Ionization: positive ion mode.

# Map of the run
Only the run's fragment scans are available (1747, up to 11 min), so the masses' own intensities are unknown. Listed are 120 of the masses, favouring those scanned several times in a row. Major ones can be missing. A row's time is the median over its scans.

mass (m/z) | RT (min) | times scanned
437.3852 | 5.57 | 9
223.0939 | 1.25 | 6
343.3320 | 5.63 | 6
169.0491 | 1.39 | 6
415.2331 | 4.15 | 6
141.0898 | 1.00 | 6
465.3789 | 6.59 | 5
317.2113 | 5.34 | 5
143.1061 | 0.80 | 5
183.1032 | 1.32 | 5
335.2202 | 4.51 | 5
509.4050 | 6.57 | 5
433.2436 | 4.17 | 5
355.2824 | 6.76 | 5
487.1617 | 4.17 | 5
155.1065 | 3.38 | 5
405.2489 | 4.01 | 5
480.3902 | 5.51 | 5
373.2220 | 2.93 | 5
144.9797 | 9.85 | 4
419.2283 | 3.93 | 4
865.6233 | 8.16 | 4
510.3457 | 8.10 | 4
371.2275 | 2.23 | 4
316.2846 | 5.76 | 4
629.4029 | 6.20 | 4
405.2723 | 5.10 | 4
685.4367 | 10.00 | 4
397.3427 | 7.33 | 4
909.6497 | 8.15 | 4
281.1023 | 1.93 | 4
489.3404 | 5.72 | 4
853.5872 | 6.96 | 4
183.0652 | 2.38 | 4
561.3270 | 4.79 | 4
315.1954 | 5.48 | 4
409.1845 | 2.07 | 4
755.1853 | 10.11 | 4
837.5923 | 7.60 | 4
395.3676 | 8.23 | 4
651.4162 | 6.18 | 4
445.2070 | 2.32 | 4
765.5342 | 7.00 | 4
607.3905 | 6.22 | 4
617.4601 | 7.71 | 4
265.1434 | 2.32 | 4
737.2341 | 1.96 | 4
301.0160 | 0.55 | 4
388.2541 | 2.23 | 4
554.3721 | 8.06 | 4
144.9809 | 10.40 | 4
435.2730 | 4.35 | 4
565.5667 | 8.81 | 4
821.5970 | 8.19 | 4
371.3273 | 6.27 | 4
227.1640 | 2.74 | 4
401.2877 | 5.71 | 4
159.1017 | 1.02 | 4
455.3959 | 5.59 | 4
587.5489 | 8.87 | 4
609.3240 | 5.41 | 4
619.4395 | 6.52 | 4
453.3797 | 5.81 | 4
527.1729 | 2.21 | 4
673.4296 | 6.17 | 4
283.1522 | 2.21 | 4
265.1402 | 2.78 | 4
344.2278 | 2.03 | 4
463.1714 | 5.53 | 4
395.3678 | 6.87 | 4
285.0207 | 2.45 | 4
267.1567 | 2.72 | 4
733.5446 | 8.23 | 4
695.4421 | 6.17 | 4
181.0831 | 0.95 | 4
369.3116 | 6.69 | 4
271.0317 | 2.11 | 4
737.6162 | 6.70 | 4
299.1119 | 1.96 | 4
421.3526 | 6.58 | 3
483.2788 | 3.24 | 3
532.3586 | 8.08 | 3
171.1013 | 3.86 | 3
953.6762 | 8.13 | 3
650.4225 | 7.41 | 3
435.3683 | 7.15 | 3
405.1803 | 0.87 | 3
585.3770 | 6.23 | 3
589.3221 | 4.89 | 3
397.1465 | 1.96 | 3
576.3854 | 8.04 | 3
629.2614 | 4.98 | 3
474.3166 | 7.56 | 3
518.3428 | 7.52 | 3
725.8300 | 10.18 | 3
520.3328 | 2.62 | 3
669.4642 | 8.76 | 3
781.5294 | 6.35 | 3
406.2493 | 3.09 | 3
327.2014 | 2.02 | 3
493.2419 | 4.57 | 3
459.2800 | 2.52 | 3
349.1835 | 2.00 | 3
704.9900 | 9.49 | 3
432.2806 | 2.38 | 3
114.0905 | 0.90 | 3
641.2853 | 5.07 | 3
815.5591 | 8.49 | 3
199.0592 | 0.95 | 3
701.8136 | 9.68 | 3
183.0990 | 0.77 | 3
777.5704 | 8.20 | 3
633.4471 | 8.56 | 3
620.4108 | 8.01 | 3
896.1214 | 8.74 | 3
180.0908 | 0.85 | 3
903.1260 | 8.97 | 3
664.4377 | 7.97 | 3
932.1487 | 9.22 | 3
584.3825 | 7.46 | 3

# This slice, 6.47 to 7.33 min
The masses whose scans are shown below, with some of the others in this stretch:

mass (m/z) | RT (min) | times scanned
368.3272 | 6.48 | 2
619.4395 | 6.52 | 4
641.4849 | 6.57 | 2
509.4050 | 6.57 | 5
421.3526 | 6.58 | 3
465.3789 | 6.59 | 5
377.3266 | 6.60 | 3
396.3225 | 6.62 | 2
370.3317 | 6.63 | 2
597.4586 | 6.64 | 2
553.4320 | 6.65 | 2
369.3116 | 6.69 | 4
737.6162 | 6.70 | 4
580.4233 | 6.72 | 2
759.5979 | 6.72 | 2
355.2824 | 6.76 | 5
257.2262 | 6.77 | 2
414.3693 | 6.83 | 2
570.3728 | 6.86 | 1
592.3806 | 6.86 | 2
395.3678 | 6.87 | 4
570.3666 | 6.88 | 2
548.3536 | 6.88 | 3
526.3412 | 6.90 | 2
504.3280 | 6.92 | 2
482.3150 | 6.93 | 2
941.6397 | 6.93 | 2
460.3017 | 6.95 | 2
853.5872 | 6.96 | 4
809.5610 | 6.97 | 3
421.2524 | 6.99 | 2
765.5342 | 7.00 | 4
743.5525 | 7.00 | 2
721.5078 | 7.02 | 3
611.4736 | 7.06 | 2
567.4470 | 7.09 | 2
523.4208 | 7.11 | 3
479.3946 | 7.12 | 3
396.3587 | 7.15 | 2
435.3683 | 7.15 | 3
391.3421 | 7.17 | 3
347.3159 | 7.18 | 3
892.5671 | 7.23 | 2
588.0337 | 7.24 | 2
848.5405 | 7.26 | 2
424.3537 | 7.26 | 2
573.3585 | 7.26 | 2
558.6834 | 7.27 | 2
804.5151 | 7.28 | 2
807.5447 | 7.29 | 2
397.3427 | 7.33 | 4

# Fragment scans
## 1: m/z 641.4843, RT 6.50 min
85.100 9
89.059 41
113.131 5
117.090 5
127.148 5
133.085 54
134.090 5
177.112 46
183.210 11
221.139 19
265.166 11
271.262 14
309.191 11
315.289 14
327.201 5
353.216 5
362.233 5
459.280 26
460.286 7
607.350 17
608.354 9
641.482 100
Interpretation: [M+H]+ of C33H68O11; a weak lead is C13-Alcohol-10-ethoxylate, CCCCCCCCCCCCCOCCOCCOCCOCCOCCOCCOCCOCCOCCOCCO or something close to it. (p = 0.51). Likely class: Organooxygen compounds.
Structure candidates for C33H68O11 [M+H]+, most likely first: 0.34 C13-Alcohol-10-ethoxylate, CCCCCCCCCCCCCOCCOCCOCCOCCOCCOCCOCCOCCOCCOCCO | 0.03 CC(C)CCCCCCCCCCOCCOCCOCCOCCOCCOCCOCCOCCOCCOCCO | 0.63 something else
Peak assignments: m/z 85.100 C6H13+ | m/z 89.059 C4H9O2+ | m/z 113.131 C8H17+ | m/z 117.090 C6H13O2+ | m/z 127.148 C9H19+ | m/z 133.085 C6H13O3+ | m/z 177.112 C8H17O4+ | m/z 183.210 C13H27+ | m/z 271.262 C17H35O2+ | m/z 309.191 C14H29O7+ | m/z 315.289 C19H39O3+ | m/z 327.201 C14H31O8+ | m/z 353.216 C16H33O8+ | m/z 459.280 C20H43O11+ | m/z 641.482 precursor

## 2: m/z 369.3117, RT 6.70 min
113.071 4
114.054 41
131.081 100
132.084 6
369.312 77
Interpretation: Likely formula C21H40N2O3 ([M+H]+, ion C21H41N2O3+). (p = 0.79).
Structure candidates for C21H40N2O3 [M+H]+, most likely first: 0.19 CCCCCCCCCCCCCCCC(=O)NCCN1CCOC1=O (in silico) | 0.81 something else
Peak assignments: m/z 113.071 C5H9N2O+ | m/z 114.054 C5H8NO2+ | m/z 131.081 C5H11N2O2+ | m/z 369.312 precursor

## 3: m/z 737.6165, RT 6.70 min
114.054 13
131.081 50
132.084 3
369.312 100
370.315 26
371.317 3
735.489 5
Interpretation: Appears at about the same time as scan 2, and together they fit one molecule, C21H40N2O3, as [M+H]+ there and [2M+H]+ here. So this ion is probably C42H81N4O6+.
Peak assignments: m/z 114.054 C5H8NO2+ | m/z 131.081 C5H11N2O2+ | m/z 369.312 C24H39N3+•

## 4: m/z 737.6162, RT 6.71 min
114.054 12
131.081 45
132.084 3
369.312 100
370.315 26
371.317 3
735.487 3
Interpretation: Comes out with scan 2, and the two masses fit one molecule, C21H40N2O3, as [M+H]+ there and [2M+H]+ here. So this ion is probably C42H81N4O6+.
Peak assignments: m/z 114.054 C5H8NO2+ | m/z 131.081 C5H11N2O2+ | m/z 369.312 C24H39N3+•

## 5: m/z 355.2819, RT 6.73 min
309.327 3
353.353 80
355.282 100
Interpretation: The ion is C19H40NaO4+. This ion alone may not settle the call.

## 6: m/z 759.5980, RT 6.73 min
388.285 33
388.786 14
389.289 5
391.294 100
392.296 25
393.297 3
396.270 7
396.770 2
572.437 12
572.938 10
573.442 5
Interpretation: Appears at about the same time as scan 2, and together they fit one molecule, C21H40N2O3, as [M+H]+ there and [2M+Na]+ here. The ion is then C42H80N4NaO6+.
Peak assignments: m/z 391.294 C23H39N2O3+ | m/z 396.270 C20H39NNaO5+ | m/z 572.437 C32H59N3NaO4+

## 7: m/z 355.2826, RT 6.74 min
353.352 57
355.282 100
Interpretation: Best ion formula, uncertain: C21H39O4+. A better scan would help confirm this.

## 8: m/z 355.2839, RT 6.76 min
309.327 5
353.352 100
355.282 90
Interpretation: Best ion formula, uncertain: C21H39O4+. A better scan would help confirm this.

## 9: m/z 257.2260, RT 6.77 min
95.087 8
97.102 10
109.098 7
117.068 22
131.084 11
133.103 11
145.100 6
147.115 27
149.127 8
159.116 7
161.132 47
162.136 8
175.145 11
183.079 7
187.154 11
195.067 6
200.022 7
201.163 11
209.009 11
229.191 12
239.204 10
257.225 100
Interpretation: Best ion formula, uncertain: C19H29+.

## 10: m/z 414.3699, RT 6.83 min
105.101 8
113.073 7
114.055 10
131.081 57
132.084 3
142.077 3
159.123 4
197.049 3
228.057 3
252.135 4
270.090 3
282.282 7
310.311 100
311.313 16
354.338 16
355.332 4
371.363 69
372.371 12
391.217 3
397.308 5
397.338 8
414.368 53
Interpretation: The ion is C23H48N3O3+. A better scan would help confirm this. (p = 0.92).
Structure candidates for C23H47N3O3 [M+H]+, most likely first: 0.11 N-[2-[carbamoyl(2-hydroxyethyl)amino]ethyl]octadecanamide, CCCCCCCCCCCCCCCCCC(=O)NCCN(CCO)C(N)=O | 0.89 something else
Peak assignments: m/z 105.101 C4H13N2O+ | m/z 114.055 C5H8NO2+ | m/z 131.081 C5H11N2O2+ | m/z 355.332 C21H43N2O2+ loss of C2H5NO | m/z 371.363 C22H47N2O2+ loss of HNCO | m/z 414.368 precursor

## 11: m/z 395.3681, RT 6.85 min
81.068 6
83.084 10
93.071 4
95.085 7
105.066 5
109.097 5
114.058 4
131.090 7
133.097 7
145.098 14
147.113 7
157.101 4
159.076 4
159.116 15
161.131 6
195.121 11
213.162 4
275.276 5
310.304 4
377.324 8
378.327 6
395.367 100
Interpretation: Best ion formula, uncertain: C29H47+.

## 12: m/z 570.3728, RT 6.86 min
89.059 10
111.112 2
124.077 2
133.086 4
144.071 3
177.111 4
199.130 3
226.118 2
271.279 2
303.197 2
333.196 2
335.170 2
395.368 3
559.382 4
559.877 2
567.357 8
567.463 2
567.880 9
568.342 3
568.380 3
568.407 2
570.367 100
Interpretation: Low-mass fragments fit 133.086 C6H13O3+, 89.059 C4H9O2+. Possible markers: 133.086 (polyethylene glycol unit), 89.059 (polyethylene glycol unit). No confident formula. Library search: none.

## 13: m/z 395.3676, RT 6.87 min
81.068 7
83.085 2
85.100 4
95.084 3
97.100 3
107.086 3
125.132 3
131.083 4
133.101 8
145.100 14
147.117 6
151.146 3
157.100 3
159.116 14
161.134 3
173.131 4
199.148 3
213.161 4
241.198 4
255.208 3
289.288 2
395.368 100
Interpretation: Best ion formula, uncertain: C29H47+. (p = 0.88). Likely class: Steroids and steroid derivatives.
Structure candidates, most likely first: 0.19 Ikshusterol, CCC(CCC(C)C1CCC2C3C(O)C=C4CC(O)CCC4(C)C3CCC12C)C(C)C as [M+H-2H2O]+ | 0.04 Stigmast-4-ene-3,6-diol, CCC(CCC(C)C1CCC2C3CC(O)C4=CC(O)CCC4(C)C3CCC12C)C(C)C as [M+H-2H2O]+ | 0.04 CCC(CCC(C)C1CCC2C3C=CC4=CC=CCC4(C)C3CCC12C)C(C)C as [M+H]+ | 0.73 something else
Peak assignments: m/z 83.085 C6H11+ | m/z 85.100 C6H13+ | m/z 97.100 C7H13+ | m/z 107.086 C8H11+ | m/z 125.132 C9H17+ | m/z 133.101 C10H13+ | m/z 145.100 C11H13+ | m/z 147.117 C11H15+ | m/z 157.100 C12H13+ | m/z 159.116 C12H15+ | m/z 173.131 C13H17+ | m/z 199.148 C15H19+ | m/z 255.208 C19H27+ | m/z 289.288 C21H37+ | m/z 395.368 precursor

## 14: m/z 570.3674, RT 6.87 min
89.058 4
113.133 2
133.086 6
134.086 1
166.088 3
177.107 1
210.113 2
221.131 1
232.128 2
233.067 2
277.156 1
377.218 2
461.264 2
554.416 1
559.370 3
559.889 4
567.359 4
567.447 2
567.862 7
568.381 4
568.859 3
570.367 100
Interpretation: Low-mass fragments fit 133.086 C6H13O3+, 113.133 C8H17+. Possible markers: 133.086 (polyethylene glycol unit). No confident formula. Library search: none.

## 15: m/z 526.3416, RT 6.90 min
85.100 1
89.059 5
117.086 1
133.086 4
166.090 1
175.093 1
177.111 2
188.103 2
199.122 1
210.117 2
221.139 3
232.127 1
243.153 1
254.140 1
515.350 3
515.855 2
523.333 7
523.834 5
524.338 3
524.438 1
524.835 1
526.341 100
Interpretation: Low-mass fragments fit 89.059 C4H9O2+, 85.100 C6H13+. Possible markers: 89.059 (polyethylene glycol unit). No confident formula. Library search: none.

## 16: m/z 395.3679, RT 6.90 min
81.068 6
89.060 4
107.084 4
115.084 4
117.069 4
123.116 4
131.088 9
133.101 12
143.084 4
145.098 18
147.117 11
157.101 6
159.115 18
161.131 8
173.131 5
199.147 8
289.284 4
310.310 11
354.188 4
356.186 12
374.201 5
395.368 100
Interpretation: Best ion formula, uncertain: C29H47+.

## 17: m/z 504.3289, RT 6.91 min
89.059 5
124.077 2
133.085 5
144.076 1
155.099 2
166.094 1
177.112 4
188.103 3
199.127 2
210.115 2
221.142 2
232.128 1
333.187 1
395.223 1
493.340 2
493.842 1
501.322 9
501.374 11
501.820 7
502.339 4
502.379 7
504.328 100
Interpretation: Low-mass fragments fit 144.076 C5H10N3O2+, 89.059 C4H9O2+. Possible markers: 89.059 (polyethylene glycol unit). No confident formula. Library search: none.

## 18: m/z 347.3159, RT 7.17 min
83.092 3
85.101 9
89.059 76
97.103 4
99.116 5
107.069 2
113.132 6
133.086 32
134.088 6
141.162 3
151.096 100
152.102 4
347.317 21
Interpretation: [M+H]+ of C20H42O4; probably 2-[2-(2-tetradecoxyethoxy)ethoxy]ethanol, CCCCCCCCCCCCCCOCCOCCOCCO or a near isomer. (p = 0.73). Likely class: Organooxygen compounds.
Peak assignments: m/z 85.101 C6H13+ | m/z 99.116 C7H15+ | m/z 113.132 C8H17+ | m/z 151.096 C6H15O4+ | m/z 347.317 precursor

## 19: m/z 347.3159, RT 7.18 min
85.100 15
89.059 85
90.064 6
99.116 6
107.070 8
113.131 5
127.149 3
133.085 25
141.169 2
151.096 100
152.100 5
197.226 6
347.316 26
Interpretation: [M+H]+ of C20H42O4; probably 2-[2-(2-tetradecoxyethoxy)ethoxy]ethanol, CCCCCCCCCCCCCCOCCOCCOCCO or a near isomer. (p = 0.73). Likely class: Organooxygen compounds.
Peak assignments: m/z 85.100 C6H13+ | m/z 99.116 C7H15+ | m/z 107.070 C4H11O3+ | m/z 113.131 C8H17+ | m/z 151.096 C6H15O4+ | m/z 197.226 C14H29+ | m/z 347.316 precursor

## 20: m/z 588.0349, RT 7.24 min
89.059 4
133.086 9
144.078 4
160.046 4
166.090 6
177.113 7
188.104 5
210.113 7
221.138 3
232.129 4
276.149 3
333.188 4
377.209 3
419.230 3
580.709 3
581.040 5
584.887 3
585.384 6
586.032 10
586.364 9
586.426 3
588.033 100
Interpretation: Low-mass fragments fit 133.086 C6H13O3+, 89.059 C4H9O2+. Possible markers: 133.086 (polyethylene glycol unit), 89.059 (polyethylene glycol unit). No confident formula. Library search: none.

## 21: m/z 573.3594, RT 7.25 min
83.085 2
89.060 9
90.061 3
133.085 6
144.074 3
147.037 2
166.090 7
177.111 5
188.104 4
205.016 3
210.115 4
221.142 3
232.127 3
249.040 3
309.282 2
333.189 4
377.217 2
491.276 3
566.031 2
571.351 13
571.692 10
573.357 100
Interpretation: Low-mass fragments fit 89.060 C4H9O2+, 83.085 C6H11+. Possible markers: 89.060 (polyethylene glycol unit). No confident formula. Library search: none.

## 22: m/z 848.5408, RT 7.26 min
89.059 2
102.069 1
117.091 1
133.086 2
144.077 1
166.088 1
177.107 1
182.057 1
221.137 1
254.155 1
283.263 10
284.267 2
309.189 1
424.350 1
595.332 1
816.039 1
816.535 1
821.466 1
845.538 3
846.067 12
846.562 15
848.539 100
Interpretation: Low-mass fragments fit 133.086 C6H13O3+, 117.091 C6H13O2+, 89.059 C4H9O2+. No confident formula. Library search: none.

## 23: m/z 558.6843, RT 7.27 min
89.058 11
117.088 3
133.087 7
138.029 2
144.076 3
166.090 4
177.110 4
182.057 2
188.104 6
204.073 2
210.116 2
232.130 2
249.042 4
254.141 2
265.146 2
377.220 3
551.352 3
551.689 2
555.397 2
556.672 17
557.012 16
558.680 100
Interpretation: Low-mass fragments fit 144.076 C5H10N3O2+, 138.029 C5H4N3O2+. No confident formula. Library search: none.

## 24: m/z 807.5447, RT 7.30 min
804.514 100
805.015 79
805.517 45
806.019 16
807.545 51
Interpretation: Best ion formula, uncertain: C40H80NaO14+. This ion alone may not settle the call.

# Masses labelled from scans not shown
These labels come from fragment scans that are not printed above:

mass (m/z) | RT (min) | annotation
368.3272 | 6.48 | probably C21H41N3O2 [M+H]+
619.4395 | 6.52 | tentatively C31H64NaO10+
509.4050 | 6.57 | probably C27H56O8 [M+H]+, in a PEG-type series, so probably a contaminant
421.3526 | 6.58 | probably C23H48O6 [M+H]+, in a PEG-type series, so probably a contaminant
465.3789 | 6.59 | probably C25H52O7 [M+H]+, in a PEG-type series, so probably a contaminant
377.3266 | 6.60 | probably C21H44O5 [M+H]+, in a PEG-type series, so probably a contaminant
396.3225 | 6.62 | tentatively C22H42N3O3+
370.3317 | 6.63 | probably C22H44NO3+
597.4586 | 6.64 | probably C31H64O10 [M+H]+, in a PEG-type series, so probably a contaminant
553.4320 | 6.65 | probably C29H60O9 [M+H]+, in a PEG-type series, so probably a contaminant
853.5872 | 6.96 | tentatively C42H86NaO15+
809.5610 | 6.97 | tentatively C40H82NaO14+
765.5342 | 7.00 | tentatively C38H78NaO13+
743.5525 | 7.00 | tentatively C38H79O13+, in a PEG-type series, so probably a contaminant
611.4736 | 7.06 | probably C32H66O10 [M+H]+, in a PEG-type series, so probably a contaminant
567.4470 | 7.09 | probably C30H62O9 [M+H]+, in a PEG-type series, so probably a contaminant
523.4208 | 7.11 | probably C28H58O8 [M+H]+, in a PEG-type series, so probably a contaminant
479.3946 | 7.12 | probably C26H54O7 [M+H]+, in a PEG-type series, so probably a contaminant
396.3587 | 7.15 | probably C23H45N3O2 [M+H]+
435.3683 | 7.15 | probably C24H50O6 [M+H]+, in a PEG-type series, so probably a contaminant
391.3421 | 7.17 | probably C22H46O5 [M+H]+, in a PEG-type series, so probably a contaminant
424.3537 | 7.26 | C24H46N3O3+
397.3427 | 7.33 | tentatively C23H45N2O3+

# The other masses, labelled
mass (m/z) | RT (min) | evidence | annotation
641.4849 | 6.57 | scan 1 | tentatively C13-Alcohol-10-ethoxylate or an isomer, C33H68O11 [M+H]+, usually a lab contaminant
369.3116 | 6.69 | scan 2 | probably C21H40N2O3 [M+H]+
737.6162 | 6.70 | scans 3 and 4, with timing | probably [2M+H]+ of the molecule that gives 369.3116 (C21H40N2O3)
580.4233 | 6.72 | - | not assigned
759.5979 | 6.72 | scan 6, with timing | probably [2M+Na]+ of the molecule that gives 369.3116 (C21H40N2O3)
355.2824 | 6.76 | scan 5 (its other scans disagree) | probably C19H40NaO4+
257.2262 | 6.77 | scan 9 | tentatively C19H29+
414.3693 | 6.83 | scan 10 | probably C23H48N3O3+
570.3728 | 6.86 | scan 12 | not assigned
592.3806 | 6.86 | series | likely an ethoxylated polymer, in a series with steps of C2H4O
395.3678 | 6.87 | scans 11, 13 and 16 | tentatively C29H47+
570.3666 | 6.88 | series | likely an ethoxylated polymer, in a series with steps of C2H4O
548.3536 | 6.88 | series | likely an ethoxylated polymer, in a series with steps of C2H4O
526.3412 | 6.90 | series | likely an ethoxylated polymer, in a series with steps of C2H4O
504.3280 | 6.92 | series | likely an ethoxylated polymer, in a series with steps of C2H4O
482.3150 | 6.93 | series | likely an ethoxylated polymer, in a series with steps of C2H4O
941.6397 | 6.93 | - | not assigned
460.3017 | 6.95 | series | likely an ethoxylated polymer, in a series with steps of C2H4O
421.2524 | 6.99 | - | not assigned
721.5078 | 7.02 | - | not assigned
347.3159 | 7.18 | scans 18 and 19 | likely 2-[2-(2-tetradecoxyethoxy)ethoxy]ethanol or an isomer, C20H42O4 [M+H]+, usually a lab contaminant
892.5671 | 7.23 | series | likely an ethoxylated polymer, in a series with steps of C2H4O
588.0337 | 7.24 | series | likely an ethoxylated polymer, in a series with steps of C2H4O
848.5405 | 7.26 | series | likely an ethoxylated polymer, in a series with steps of C2H4O
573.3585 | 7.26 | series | likely an ethoxylated polymer, in a series with steps of C2H4O
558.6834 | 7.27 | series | likely an ethoxylated polymer, in a series with steps of C2H4O
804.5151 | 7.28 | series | likely an ethoxylated polymer, in a series with steps of C2H4O
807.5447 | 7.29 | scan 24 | tentatively C40H80NaO14+

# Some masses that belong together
- At 6.69 min, 3 masses probably come from one molecule, C21H40N2O3: 369.3116 [M+H]+, 737.6162 [2M+H]+ and 759.5979 [2M+Na]+.